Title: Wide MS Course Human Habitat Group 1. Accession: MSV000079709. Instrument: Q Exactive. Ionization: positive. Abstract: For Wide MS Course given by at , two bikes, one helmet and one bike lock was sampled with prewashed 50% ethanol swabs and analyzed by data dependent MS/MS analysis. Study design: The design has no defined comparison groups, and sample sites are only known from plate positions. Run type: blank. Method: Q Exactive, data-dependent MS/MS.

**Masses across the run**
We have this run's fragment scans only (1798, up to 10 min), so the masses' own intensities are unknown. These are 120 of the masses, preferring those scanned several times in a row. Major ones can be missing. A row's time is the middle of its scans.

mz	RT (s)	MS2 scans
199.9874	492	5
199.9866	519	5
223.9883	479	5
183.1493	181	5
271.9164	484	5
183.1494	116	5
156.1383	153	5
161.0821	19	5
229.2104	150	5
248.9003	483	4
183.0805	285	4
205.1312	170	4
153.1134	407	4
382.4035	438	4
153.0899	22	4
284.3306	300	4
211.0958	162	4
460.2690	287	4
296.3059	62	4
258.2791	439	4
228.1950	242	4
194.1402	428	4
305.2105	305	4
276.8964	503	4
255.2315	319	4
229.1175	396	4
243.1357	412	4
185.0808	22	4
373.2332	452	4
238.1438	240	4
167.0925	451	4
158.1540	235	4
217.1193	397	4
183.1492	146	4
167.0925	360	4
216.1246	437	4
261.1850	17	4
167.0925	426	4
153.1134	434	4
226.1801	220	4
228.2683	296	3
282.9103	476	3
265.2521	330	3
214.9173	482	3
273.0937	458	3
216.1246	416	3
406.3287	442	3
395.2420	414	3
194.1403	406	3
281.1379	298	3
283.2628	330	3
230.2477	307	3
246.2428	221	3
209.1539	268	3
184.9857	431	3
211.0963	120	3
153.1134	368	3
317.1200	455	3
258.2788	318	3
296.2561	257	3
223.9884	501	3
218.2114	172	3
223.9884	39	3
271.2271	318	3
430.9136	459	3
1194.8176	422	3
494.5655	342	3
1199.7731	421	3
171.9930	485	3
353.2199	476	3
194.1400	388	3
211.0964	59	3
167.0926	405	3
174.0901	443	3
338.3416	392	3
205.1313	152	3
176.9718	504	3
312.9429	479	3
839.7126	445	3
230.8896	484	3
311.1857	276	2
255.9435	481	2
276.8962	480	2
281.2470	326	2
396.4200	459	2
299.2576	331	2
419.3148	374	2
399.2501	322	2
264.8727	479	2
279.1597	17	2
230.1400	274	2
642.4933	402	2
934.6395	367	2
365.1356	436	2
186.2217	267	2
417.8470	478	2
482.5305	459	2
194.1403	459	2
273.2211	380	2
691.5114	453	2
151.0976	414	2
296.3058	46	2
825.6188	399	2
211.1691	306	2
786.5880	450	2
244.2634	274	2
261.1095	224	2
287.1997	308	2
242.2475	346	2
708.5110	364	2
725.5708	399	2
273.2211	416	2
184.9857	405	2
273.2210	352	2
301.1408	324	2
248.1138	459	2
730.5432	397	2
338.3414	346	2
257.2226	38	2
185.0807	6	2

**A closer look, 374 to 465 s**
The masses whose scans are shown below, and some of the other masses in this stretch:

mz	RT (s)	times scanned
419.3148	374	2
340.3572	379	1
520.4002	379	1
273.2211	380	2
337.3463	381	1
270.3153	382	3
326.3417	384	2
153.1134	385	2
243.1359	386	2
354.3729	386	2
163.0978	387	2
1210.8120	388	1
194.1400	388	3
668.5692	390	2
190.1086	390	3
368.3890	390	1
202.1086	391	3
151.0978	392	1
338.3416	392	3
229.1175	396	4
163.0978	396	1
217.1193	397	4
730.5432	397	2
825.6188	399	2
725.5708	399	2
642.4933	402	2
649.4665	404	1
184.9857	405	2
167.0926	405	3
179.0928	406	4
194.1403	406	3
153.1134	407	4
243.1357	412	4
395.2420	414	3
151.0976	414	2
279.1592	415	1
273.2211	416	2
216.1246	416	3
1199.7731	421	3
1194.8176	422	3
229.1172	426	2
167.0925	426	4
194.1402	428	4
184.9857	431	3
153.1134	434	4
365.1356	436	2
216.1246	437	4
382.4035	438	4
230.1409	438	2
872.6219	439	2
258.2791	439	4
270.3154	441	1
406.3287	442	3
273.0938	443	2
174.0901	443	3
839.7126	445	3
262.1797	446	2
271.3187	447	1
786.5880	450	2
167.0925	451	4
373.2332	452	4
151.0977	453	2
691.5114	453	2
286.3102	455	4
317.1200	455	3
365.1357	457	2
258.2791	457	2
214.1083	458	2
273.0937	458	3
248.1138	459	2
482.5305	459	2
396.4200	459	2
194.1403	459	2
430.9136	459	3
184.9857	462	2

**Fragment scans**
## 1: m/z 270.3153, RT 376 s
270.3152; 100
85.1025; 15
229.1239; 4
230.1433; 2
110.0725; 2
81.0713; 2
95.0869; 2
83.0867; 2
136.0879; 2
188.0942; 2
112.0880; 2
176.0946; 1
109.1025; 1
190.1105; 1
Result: Ion formula C18H40N+; adduct and structure open.

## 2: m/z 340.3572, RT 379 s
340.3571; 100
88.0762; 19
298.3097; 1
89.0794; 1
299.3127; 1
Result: Ion formula C22H46NO+; adduct and structure open.
Peaks: 88.0762 = C4H10NO+; 340.3571 = C22H46NO+ precursor

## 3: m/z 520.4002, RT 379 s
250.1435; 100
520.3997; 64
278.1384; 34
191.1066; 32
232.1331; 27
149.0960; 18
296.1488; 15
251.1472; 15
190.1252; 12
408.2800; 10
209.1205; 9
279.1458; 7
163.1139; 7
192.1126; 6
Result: Formula candidates: C31H54NO5+, score 0.64. Under C31H54NO5+: peaks explained: 296.1488 C15H22NO5+, 278.1384 C15H20NO4+, 250.1435 C14H20NO3+, 232.1331 C14H18NO2+, 191.1066 C12H15O2+, 149.0960 C10H13O+. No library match.

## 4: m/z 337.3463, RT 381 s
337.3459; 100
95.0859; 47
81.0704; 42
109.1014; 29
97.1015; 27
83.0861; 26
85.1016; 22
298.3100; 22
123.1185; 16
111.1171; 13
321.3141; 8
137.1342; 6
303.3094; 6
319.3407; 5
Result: Ion C23H45O+, likely [M+H]+ of C23H44O; structure open.
Peaks: 81.0704 = C6H9+; 83.0861 = C6H11+; 85.1016 = C6H13+; 95.0859 = C7H11+; 97.1015 = C7H13+; 109.1014 = C8H13+; 111.1171 = C8H15+; 337.3459 = C23H45O+ precursor

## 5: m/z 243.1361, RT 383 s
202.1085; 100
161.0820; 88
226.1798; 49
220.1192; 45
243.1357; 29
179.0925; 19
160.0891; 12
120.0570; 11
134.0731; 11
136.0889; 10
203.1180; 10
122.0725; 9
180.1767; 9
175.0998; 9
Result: Ion formula C12H15N6+; adduct and structure open. Another ion of the same compound would help confirm this.
Peaks: 122.0725 = C6H8N3+; 161.0820 = C8H9N4+ (C4H6N2 lost); 202.1085 = C10H12N5+ (C2H3N lost); 243.1357 = C12H15N6+ precursor

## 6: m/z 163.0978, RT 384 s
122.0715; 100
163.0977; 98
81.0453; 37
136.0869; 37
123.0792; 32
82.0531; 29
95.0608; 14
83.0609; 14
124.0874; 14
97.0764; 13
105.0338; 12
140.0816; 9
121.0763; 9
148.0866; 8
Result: Ion formula C8H11N4+; adduct and structure open.
Peaks: 81.0453 = C4H5N2+ (C4H6N2 lost); 83.0609 = C4H7N2+ (C4H4N2 lost); 95.0608 = C5H7N2+ (C3H4N2 lost); 97.0764 = C5H9N2+ (C3H2N2 lost); 121.0763 = C7H9N2+ (CH2N2 lost); 122.0715 = C6H8N3+ (C2H3N lost); 123.0792 = C6H9N3+•; 124.0874 = C6H10N3+ (C2HN lost); 136.0869 = C7H10N3+ (HCN lost); 163.0977 = C8H11N4+ precursor

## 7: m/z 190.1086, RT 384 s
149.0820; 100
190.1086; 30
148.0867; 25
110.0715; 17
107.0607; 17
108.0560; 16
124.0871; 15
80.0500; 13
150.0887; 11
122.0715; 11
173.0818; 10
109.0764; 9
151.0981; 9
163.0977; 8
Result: Ion formula C9H12N5+; adduct and structure open.
Peaks: 80.0500 = C5H6N+; 107.0607 = C6H7N2+ (C3H5N3 lost); 108.0560 = C5H6N3+ (C4H6N2 lost); 109.0764 = C6H9N2+ (C3H3N3 lost); 110.0715 = C5H8N3+ (C4H4N2 lost); 122.0715 = C6H8N3+ (C3H4N2 lost); 124.0871 = C6H10N3+ (C3H2N2 lost); 148.0867 = C8H10N3+ (CH2N2 lost); 149.0820 = C7H9N4+ (C2H3N lost); 151.0981 = C7H11N4+ (C2HN lost); 163.0977 = C8H11N4+ (HCN lost); 173.0818 = C9H9N4+ (NH3 lost); 190.1086 = C9H12N5+ precursor

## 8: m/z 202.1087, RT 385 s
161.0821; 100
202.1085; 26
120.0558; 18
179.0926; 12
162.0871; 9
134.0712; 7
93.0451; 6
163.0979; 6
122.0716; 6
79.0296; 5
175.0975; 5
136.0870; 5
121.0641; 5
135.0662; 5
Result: Ion formula C10H12N5+; adduct and structure open.
Peaks: 79.0296 = C4H3N2+; 93.0451 = C5H5N2+; 120.0558 = C6H6N3+ (C4H6N2 lost); 122.0716 = C6H8N3+ (C4H4N2 lost); 134.0712 = C7H8N3+ (C3H4N2 lost); 135.0662 = C6H7N4+ (C4H5N lost); 136.0870 = C7H10N3+ (C3H2N2 lost); 161.0821 = C8H9N4+ (C2H3N lost); 163.0979 = C8H11N4+ (C2HN lost); 175.0975 = C9H11N4+ (HCN lost); 202.1085 = C10H12N5+ precursor

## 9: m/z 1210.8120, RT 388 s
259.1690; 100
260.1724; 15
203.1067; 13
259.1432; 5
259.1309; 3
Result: Tentative composition C61H109N11NaO12+.
Peaks: 203.1067 = C13H15O2+; 259.1690 = C17H23O2+

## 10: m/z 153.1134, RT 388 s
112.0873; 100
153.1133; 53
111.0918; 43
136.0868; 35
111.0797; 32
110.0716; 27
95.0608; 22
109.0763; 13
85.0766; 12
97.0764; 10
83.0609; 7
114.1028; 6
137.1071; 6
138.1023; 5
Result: Ion formula C7H13N4+; adduct and structure open.
Peaks: 83.0609 = C4H7N2+ (C3H6N2 lost); 85.0766 = C4H9N2+ (C3H4N2 lost); 95.0608 = C5H7N2+ (C2H6N2 lost); 97.0764 = C5H9N2+ (C2H4N2 lost); 109.0763 = C6H9N2+ (CH4N2 lost); 110.0716 = C5H8N3+ (C2H5N lost); 111.0918 = C6H11N2+ (CH2N2 lost); 112.0873 = C5H10N3+ (C2H3N lost); 114.1028 = C5H12N3+ (C2HN lost); 136.0868 = C7H10N3+ (NH3 lost); 153.1133 = C7H13N4+ precursor

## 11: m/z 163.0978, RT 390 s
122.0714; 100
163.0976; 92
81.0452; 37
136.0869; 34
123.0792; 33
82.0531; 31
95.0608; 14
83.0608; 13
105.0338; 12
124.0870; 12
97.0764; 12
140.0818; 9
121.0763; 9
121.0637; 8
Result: Ion formula C8H11N4+; adduct and structure open.
Peaks: 81.0452 = C4H5N2+ (C4H6N2 lost); 83.0608 = C4H7N2+ (C4H4N2 lost); 95.0608 = C5H7N2+ (C3H4N2 lost); 97.0764 = C5H9N2+ (C3H2N2 lost); 121.0763 = C7H9N2+ (CH2N2 lost); 122.0714 = C6H8N3+ (C2H3N lost); 123.0792 = C6H9N3+•; 124.0870 = C6H10N3+ (C2HN lost); 136.0869 = C7H10N3+ (HCN lost); 163.0976 = C8H11N4+ precursor

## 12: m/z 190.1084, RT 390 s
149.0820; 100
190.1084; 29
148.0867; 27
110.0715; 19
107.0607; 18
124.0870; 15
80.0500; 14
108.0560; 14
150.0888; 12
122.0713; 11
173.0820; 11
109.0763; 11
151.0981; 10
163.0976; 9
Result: Ion formula C9H12N5+; adduct and structure open.
Peaks: 80.0500 = C5H6N+; 107.0607 = C6H7N2+ (C3H5N3 lost); 108.0560 = C5H6N3+ (C4H6N2 lost); 109.0763 = C6H9N2+ (C3H3N3 lost); 110.0715 = C5H8N3+ (C4H4N2 lost); 122.0713 = C6H8N3+ (C3H4N2 lost); 124.0870 = C6H10N3+ (C3H2N2 lost); 148.0867 = C8H10N3+ (CH2N2 lost); 149.0820 = C7H9N4+ (C2H3N lost); 151.0981 = C7H11N4+ (C2HN lost); 163.0976 = C8H11N4+ (HCN lost); 173.0820 = C9H9N4+ (NH3 lost); 190.1084 = C9H12N5+ precursor

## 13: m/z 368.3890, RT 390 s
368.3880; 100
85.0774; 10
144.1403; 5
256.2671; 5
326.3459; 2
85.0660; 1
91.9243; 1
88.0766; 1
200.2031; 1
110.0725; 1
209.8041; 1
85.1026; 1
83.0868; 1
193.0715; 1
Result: Tentative composition C24H50NO+.

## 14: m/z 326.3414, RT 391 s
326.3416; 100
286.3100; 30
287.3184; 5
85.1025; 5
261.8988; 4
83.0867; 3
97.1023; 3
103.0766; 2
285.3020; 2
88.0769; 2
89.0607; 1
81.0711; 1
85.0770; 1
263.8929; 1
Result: Ion C21H44NO+, likely [M+H]+ of C21H43NO; structure open.
Peaks: 88.0769 = C4H10NO+; 97.1023 = C7H13+; 286.3100 = C18H40NO+ (C3H4 lost); 326.3416 = C21H44NO+ precursor

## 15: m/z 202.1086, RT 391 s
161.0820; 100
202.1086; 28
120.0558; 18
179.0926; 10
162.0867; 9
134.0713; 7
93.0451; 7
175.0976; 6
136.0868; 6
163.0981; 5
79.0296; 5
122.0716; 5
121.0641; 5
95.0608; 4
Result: Ion formula C10H12N5+; adduct and structure open.
Peaks: 79.0296 = C4H3N2+; 93.0451 = C5H5N2+; 95.0608 = C5H7N2+; 120.0558 = C6H6N3+ (C4H6N2 lost); 122.0716 = C6H8N3+ (C4H4N2 lost); 134.0713 = C7H8N3+ (C3H4N2 lost); 136.0868 = C7H10N3+ (C3H2N2 lost); 161.0820 = C8H9N4+ (C2H3N lost); 163.0981 = C8H11N4+ (C2HN lost); 175.0976 = C9H11N4+ (HCN lost); 202.1086 = C10H12N5+ precursor

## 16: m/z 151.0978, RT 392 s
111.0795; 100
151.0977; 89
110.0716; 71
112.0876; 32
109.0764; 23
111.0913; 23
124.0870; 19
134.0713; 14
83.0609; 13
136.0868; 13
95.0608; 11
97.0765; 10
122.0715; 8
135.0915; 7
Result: Ion formula C7H11N4+; adduct and structure open.
Peaks: 83.0609 = C4H7N2+ (C3H4N2 lost); 95.0608 = C5H7N2+ (C2H4N2 lost); 97.0765 = C5H9N2+ (C2H2N2 lost); 109.0764 = C6H9N2+ (CH2N2 lost); 110.0716 = C5H8N3+ (C2H3N lost); 111.0913 = C6H11N2+ (CN2 lost); 112.0876 = C5H10N3+ (C2HN lost); 122.0715 = C6H8N3+ (CH3N lost); 124.0870 = C6H10N3+ (HCN lost); 134.0713 = C7H8N3+ (NH3 lost); 151.0977 = C7H11N4+ precursor

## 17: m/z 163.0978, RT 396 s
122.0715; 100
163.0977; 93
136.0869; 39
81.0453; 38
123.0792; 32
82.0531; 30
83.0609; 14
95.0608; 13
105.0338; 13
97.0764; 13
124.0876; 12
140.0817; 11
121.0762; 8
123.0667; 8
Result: Ion formula C8H11N4+; adduct and structure open.
Peaks: 81.0453 = C4H5N2+ (C4H6N2 lost); 83.0609 = C4H7N2+ (C4H4N2 lost); 95.0608 = C5H7N2+ (C3H4N2 lost); 97.0764 = C5H9N2+ (C3H2N2 lost); 121.0762 = C7H9N2+ (CH2N2 lost); 122.0715 = C6H8N3+ (C2H3N lost); 123.0667 = C5H7N4+ (C3H4 lost); 123.0792 = C6H9N3+•; 124.0876 = C6H10N3+ (C2HN lost); 136.0869 = C7H10N3+ (HCN lost); 163.0977 = C8H11N4+ precursor

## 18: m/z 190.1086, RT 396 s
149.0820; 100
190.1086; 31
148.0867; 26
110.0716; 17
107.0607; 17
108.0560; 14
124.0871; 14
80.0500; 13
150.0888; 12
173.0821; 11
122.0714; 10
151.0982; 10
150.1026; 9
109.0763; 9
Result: Ion formula C9H12N5+; adduct and structure open.
Peaks: 80.0500 = C5H6N+; 107.0607 = C6H7N2+ (C3H5N3 lost); 108.0560 = C5H6N3+ (C4H6N2 lost); 109.0763 = C6H9N2+ (C3H3N3 lost); 110.0716 = C5H8N3+ (C4H4N2 lost); 122.0714 = C6H8N3+ (C3H4N2 lost); 124.0871 = C6H10N3+ (C3H2N2 lost); 148.0867 = C8H10N3+ (CH2N2 lost); 149.0820 = C7H9N4+ (C2H3N lost); 150.1026 = C8H12N3+ (CN2 lost); 151.0982 = C7H11N4+ (C2HN lost); 173.0821 = C9H9N4+ (NH3 lost); 190.1086 = C9H12N5+ precursor

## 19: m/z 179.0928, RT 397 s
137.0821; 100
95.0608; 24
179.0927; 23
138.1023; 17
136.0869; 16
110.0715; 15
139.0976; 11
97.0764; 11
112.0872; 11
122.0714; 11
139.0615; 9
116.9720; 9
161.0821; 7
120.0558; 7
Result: Ion formula C8H11N4O+; adduct and structure open.
Peaks: 95.0608 = C5H7N2+ (C3H4N2O lost); 97.0764 = C5H9N2+ (C3H2N2O lost); 110.0715 = C5H8N3+ (C3H3NO lost); 112.0872 = C5H10N3+ (C3HNO lost); 120.0558 = C6H6N3+ (C2H5NO lost); 122.0714 = C6H8N3+ (C2H3NO lost); 136.0869 = C7H10N3+ (HNCO lost); 137.0821 = C6H9N4+ (C2H2O lost); 139.0615 = C5H7N4O+ (C3H4 lost); 161.0821 = C8H9N4+ (H2O lost); 179.0927 = C8H11N4O+ precursor

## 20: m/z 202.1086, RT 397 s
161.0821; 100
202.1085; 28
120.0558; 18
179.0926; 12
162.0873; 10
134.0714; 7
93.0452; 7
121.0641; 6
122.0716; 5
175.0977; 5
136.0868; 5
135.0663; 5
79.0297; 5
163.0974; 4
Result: Ion formula C10H12N5+; adduct and structure open.
Peaks: 79.0297 = C4H3N2+; 93.0452 = C5H5N2+; 120.0558 = C6H6N3+ (C4H6N2 lost); 122.0716 = C6H8N3+ (C4H4N2 lost); 134.0714 = C7H8N3+ (C3H4N2 lost); 135.0663 = C6H7N4+ (C4H5N lost); 136.0868 = C7H10N3+ (C3H2N2 lost); 161.0821 = C8H9N4+ (C2H3N lost); 163.0974 = C8H11N4+ (C2HN lost); 175.0977 = C9H11N4+ (HCN lost); 202.1085 = C10H12N5+ precursor

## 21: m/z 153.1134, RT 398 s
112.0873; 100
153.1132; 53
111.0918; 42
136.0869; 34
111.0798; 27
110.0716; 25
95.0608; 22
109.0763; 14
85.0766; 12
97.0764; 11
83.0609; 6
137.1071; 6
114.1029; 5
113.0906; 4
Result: Ion formula C7H13N4+; adduct and structure open.
Peaks: 83.0609 = C4H7N2+ (C3H6N2 lost); 85.0766 = C4H9N2+ (C3H4N2 lost); 95.0608 = C5H7N2+ (C2H6N2 lost); 97.0764 = C5H9N2+ (C2H4N2 lost); 109.0763 = C6H9N2+ (CH4N2 lost); 110.0716 = C5H8N3+ (C2H5N lost); 111.0918 = C6H11N2+ (CH2N2 lost); 112.0873 = C5H10N3+ (C2H3N lost); 114.1029 = C5H12N3+ (C2HN lost); 136.0869 = C7H10N3+ (NH3 lost); 153.1132 = C7H13N4+ precursor

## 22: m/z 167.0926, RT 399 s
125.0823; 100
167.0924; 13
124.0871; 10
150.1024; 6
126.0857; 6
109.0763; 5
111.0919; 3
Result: Ion C7H11N4O+, likely [M+H]+ of C7H10N4O; structure open. Likely class: Organonitrogen compounds.
Peaks: 109.0763 = C6H9N2+ (CH2N2O lost); 124.0871 = C6H10N3+ (HNCO lost); 125.0823 = C5H9N4+ (C2H2O lost); 167.0924 = C7H11N4O+ precursor
Chance of each structure for C7H10N4O [M+H]+: CC(=O)Nc1nc(C)nc(C)n1 (in silico), p=6%; CC(=O)Nc1nnc(C)c(C)n1 (in silico), p=5%; N-[6-(methylamino)pyrimidin-4-yl]acetamide, CNc1cc(NC(C)=O)ncn1, p=4%; something else, p=85%

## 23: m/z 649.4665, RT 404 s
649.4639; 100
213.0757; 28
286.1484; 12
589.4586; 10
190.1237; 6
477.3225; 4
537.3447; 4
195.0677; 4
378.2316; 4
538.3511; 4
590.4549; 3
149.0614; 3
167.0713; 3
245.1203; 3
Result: Tentative composition C36H66NaO8+. Another ion of the same compound would help confirm this.

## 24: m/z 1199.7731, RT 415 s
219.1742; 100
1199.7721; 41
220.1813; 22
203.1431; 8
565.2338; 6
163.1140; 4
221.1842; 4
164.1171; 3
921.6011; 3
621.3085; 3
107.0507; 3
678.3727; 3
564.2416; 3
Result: Best structure, with high confidence: Antioxidant 1010, CC(C)(C)c1cc(CCC(=O)OCC(COC(=O)CCc2cc(C(C)(C)C)c(O)c(C(C)(C)C)c2)(COC(=O)CCc2cc(C(C)(C)C)c(O)c(C(C)(C)C)c2)COC(=O)CCc2cc(C(C)(C)C)c(O)c(C(C)(C)C)c2)cc(C(C)(C)C)c1O (C73H108O12, [M+Na]+).
Peaks: 203.1431 = C14H19O+; 219.1742 = C15H23O+ from *Cc1cc(C(C)(C)C)c(O)c(C(C)(C)C)c1; 1199.7721 = C73H108NaO12+ precursor
Chance of each structure for C73H108O12 [M+Na]+: Antioxidant 1010, CC(C)(C)c1cc(CCC(=O)OCC(COC(=O)CCc2cc(C(C)(C)C)c(O)c(C(C)(C)C)c2)(COC(=O)CCc2cc(C(C)(C)C)c(O)c(C(C)(C)C)c2)COC(=O)CCc2cc(C(C)(C)C)c(O)c(C(C)(C)C)c2)cc(C(C)(C)C)c1O, p=93%; something else, p=7%

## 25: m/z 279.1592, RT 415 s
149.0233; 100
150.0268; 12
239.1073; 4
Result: Ion C16H23O4+, likely [M+H]+ of C16H22O4; structure open. Likely class: Benzene and substituted derivatives.
Peaks: 149.0233 = C8H5O3+
Chance of each structure for C16H22O4 [M+H]+: Dibutyl phthalate, CCCCOC(=O)c1ccccc1C(=O)OCCCC, p=6%; Diisobutyl phthalate, CC(C)COC(=O)c1ccccc1C(=O)OCC(C)C, p=6%; something else, p=88%

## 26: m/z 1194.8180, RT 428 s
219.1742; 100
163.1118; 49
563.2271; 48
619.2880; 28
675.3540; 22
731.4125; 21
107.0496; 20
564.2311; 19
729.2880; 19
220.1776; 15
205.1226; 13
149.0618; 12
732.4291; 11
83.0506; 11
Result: This mass peaks at the same time as that of scan 24, and the two masses fit one molecule, C73H108O12, as [M+Na]+ there and [M+NH4]+ here. Likely Antioxidant 1010, CC(C)(C)c1cc(CCC(=O)OCC(COC(=O)CCc2cc(C(C)(C)C)c(O)c(C(C)(C)C)c2)(COC(=O)CCc2cc(C(C)(C)C)c(O)c(C(C)(C)C)c2)COC(=O)CCc2cc(C(C)(C)C)c(O)c(C(C)(C)C)c2)cc(C(C)(C)C)c1O (C73H108O12, [M+NH4]+). Another ion of the same compound would help confirm this.
Peaks: 107.0496 = C7H7O+ hydroxybenzyl; 163.1118 = C11H15O+; 205.1226 = C13H17O2+; 219.1742 = C15H23O+ from *Cc1cc(C(C)(C)C)c(O)c(C(C)(C)C)c1; 675.3540 = C40H51O9+; 732.4291 = C47H58NO6+

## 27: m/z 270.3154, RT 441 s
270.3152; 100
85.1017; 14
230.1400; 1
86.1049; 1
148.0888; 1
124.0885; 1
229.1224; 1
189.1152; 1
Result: Ion formula C18H40N+; adduct and structure open. Likely class: Organonitrogen compounds.
Peaks: 85.1017 = C6H13+; 270.3152 = C18H40N+ precursor

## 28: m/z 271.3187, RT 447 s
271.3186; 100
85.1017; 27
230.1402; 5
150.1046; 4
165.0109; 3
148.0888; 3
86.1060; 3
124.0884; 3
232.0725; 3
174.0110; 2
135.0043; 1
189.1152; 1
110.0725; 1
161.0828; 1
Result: Ion formula C18H40N+; adduct and structure open. Likely class: Organonitrogen compounds. The selected precursor is its M+1 isotope peak.

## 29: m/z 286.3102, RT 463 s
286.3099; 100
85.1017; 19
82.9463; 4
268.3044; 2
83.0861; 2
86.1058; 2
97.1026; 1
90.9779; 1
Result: Ion formula C18H40NO+; adduct and structure open.
Peaks: 83.0861 = C6H11+; 85.1017 = C6H13+; 286.3099 = C18H40NO+ precursor

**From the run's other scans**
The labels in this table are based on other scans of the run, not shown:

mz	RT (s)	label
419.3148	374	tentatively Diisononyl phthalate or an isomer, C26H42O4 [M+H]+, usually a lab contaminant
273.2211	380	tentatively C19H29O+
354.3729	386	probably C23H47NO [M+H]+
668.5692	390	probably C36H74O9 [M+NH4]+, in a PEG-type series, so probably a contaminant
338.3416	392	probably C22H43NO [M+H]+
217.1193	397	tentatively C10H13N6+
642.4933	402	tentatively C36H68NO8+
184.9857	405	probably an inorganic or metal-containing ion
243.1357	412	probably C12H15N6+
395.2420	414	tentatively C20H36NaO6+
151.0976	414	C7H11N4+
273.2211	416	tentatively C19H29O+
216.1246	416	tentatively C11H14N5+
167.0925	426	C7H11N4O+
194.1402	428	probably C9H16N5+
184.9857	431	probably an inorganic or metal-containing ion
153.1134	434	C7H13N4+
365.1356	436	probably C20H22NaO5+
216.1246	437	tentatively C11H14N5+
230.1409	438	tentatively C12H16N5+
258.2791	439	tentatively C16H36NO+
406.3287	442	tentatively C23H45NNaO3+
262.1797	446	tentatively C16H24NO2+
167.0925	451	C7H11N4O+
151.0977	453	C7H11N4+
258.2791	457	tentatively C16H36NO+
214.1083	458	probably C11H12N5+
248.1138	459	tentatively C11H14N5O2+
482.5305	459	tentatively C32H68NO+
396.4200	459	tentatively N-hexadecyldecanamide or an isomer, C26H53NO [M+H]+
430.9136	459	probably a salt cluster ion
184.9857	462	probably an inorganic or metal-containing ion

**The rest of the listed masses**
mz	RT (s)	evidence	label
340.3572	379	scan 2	C22H46NO+
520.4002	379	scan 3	unlabelled
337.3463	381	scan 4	probably C23H44O [M+H]+
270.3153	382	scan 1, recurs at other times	probably C18H40N+ (perhaps background, or a peak's tail)
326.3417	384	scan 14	probably C21H43NO [M+H]+
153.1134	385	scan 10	C7H13N4+
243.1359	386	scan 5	probably C12H15N6+
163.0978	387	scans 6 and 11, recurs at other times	C8H11N4+ (perhaps background, or a peak's tail)
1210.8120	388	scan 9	tentatively C61H109N11NaO12+
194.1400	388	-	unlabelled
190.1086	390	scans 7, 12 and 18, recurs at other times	C9H12N5+ (perhaps background, or a peak's tail)
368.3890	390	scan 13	tentatively C24H50NO+
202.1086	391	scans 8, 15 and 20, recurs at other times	C10H12N5+ (perhaps background, or a peak's tail)
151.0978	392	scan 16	C7H11N4+
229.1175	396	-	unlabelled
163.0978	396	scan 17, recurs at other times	C8H11N4+ (perhaps background, or a peak's tail)
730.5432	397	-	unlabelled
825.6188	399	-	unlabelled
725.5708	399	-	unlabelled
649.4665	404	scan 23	tentatively C36H66NaO8+
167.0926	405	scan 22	probably C7H10N4O [M+H]+
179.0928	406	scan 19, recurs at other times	C8H11N4O+ (perhaps background, or a peak's tail)
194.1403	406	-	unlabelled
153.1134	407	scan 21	C7H13N4+
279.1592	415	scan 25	probably C16H22O4 [M+H]+
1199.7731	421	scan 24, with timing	probably [M+Na]+ of the molecule that gives 1194.8176 (likely Antioxidant 1010), usually a lab contaminant
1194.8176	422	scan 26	likely Antioxidant 1010, C73H108O12 [M+NH4]+, usually a lab contaminant
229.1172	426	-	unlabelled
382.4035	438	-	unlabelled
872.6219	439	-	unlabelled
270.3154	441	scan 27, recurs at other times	C18H40N+ (perhaps background, or a peak's tail)
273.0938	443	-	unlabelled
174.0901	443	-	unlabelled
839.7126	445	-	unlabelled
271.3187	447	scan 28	perhaps an isotope peak of C18H40N+
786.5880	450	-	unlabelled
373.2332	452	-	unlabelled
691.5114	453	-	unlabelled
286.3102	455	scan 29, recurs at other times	C18H40NO+ (perhaps background, or a peak's tail)
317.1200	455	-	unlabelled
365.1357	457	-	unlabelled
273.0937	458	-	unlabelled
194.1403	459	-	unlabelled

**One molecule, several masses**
- At 422 s, 2 masses probably come from one molecule, likely Antioxidant 1010 (C73H108O12), usually a lab contaminant: 1194.8176 [M+NH4]+ and 1199.7731 [M+Na]+.